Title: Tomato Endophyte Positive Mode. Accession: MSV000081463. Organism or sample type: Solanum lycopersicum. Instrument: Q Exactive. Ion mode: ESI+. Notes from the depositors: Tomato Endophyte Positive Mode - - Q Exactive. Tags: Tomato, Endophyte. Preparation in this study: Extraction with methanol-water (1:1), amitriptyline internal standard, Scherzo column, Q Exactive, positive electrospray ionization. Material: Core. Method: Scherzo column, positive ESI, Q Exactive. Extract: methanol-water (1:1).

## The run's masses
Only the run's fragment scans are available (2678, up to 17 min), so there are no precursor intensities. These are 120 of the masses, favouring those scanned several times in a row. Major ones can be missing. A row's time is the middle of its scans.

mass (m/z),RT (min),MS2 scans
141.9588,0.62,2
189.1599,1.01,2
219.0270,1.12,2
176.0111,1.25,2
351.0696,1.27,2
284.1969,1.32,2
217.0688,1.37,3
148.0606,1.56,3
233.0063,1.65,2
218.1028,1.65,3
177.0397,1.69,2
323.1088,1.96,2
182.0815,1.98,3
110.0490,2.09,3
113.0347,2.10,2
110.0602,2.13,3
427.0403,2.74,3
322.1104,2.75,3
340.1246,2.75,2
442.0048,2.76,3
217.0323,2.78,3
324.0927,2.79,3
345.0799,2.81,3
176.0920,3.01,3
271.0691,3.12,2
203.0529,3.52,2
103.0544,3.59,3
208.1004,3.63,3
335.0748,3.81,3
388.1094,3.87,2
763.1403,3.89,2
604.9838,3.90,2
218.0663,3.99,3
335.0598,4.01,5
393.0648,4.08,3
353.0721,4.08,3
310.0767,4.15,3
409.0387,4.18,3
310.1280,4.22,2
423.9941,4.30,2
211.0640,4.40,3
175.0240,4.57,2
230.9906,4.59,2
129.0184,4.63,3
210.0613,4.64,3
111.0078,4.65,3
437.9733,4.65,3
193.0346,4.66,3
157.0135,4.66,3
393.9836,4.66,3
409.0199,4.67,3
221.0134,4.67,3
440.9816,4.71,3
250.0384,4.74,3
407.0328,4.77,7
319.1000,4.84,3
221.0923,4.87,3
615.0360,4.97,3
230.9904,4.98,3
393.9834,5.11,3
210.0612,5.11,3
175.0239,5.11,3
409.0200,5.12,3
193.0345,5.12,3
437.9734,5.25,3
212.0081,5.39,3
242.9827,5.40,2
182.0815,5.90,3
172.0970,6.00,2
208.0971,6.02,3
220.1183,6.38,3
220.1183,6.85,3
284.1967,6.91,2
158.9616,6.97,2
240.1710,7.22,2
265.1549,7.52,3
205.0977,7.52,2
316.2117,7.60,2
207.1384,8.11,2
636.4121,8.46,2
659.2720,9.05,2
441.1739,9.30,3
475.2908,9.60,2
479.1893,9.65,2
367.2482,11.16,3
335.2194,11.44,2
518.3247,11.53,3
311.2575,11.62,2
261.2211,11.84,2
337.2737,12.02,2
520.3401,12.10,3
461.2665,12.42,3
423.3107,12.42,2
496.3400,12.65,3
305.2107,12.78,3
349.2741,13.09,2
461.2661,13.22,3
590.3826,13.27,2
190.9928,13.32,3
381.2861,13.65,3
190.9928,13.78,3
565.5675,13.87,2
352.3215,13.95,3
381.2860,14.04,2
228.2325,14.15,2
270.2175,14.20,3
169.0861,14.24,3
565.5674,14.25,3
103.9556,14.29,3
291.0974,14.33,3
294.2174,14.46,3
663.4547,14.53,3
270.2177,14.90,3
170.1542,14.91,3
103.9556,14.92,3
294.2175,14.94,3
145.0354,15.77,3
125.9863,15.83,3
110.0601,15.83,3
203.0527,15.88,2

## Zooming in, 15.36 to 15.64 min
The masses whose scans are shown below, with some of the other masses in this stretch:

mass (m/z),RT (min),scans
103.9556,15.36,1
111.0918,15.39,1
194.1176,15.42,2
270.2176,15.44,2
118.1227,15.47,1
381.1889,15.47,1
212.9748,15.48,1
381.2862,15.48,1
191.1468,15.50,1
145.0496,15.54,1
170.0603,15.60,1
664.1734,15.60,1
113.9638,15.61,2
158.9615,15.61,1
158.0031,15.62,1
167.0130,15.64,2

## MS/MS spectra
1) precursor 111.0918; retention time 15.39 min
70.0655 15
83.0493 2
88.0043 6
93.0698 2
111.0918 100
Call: The ion is C6H11N2+. Confidence 0.98.
Assigned peaks: 111.0918 C6H11N2+ precursor | 70.0655 C4H8N+ loss of C2H3N

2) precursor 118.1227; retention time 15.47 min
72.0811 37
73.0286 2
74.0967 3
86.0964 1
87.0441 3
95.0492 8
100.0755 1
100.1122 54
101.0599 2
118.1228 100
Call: Likely formula C6H15NO ([M+H]+, ion C6H16NO+). Confidence 0.93.
Possible structures for C6H15NO [M+H]+ (probability): N,N-Diethylethanolamine, CCN(CC)CCO (0.36) | 3-(ethylamino)butan-2-ol, CCNC(C)C(C)O (0.07) | none of these (0.57)
Assigned peaks: 118.1228 C6H16NO+ precursor | 100.1122 C6H14N+ loss of H2O | 74.0967 C4H12N+ loss of C2H4O | 72.0811 C4H10N+ loss of C2H6O

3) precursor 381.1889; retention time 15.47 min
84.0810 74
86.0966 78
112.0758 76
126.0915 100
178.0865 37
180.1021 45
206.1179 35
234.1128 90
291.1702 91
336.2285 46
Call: Low-mass fragments fit 126.0915 C7H12NO+, 86.0966 C5H12N+, 84.0810 C5H10N+.

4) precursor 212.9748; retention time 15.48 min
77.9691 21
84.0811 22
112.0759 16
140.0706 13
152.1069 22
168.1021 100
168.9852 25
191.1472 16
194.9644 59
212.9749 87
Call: Likely inorganic or metal-containing ion. A better scan would help confirm this. Confidence 0.78.

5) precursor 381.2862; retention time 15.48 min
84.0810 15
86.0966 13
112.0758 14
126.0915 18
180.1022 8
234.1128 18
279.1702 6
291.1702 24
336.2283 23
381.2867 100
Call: Tentative formulas, best first: C20H37N4O3+, score 0.11. Precursor loses C2H7N to 336.2283. Low-mass fragments fit 86.0966 C5H12N+, 84.0810 C5H10N+.

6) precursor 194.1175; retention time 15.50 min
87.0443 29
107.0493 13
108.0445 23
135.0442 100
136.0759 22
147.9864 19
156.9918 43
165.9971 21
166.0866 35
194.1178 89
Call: Likely formula C11H15NO2 ([M+H]+, ion C11H16NO2+). Confidence 0.83.
Assigned peaks: 194.1178 C11H16NO2+ precursor | 166.0866 C9H12NO2+ loss of C2H4 | 136.0759 C8H10NO+ loss of C3H6O | 135.0442 C8H7O2+ loss of C3H9N | 108.0445 C6H6NO+ loss of C5H10O | 107.0493 C7H7O+ loss of C4H9NO | 87.0443 C4H7O2+ loss of C7H9N

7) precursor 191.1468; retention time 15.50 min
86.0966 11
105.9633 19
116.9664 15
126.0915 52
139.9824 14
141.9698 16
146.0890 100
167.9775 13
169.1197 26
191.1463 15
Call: Precursor loses C2H7N to 146.0890.

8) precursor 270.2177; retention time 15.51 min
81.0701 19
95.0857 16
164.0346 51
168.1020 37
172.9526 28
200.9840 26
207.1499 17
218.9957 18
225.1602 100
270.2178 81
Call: Likely formula C14H27N3O2 ([M+H]+, ion C14H28N3O2+). A better scan would help confirm this. Confidence 0.85.
Assigned peaks: 270.2178 C14H28N3O2+ precursor | 225.1602 C12H21N2O2+ loss of C2H7N | 207.1499 C12H19N2O+ | 168.1020 C9H14NO2+ loss of C5H14N2 | 95.0857 C7H11+ loss of C7H17N3O2 | 81.0701 C6H9+ loss of C8H19N3O2

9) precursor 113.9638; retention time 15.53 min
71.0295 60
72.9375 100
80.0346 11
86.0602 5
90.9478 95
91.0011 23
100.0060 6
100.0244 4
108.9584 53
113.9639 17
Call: Likely iron adduct ion: FeC2H4NO+. Confidence 0.97.

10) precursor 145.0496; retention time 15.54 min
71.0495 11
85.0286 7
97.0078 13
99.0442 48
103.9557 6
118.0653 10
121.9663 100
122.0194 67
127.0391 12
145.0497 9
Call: The ion is C6H9O4+. Much of the strong signal is not assigned to this ion.

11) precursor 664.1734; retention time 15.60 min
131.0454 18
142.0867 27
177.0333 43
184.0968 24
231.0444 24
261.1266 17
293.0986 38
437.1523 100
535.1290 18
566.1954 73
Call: Precursor loses H3PO4 to 566.1954, C5H7NO3 to 535.1290. Low-mass fragments fit 142.0867 C7H12NO2+.

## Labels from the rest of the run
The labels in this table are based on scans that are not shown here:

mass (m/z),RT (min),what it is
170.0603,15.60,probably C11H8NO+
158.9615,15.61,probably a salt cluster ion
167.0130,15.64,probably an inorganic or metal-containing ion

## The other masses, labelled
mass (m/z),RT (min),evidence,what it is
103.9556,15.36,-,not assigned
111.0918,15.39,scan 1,C6H11N2+
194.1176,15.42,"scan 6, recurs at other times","probably C11H15NO2 [M+H]+ (perhaps background, or a peak's tail)"
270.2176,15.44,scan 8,probably C14H27N3O2 [M+H]+
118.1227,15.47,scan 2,probably C6H15NO [M+H]+
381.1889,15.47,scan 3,not assigned
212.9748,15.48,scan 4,probably an inorganic or metal-containing ion
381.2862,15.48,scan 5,not assigned
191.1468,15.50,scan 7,not assigned
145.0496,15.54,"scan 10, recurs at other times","probably C6H9O4+ (the spectrum may be mixed) (perhaps background, or a peak's tail)"
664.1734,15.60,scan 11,not assigned
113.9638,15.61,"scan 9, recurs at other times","probably an iron adduct ion (perhaps background, or a peak's tail)"
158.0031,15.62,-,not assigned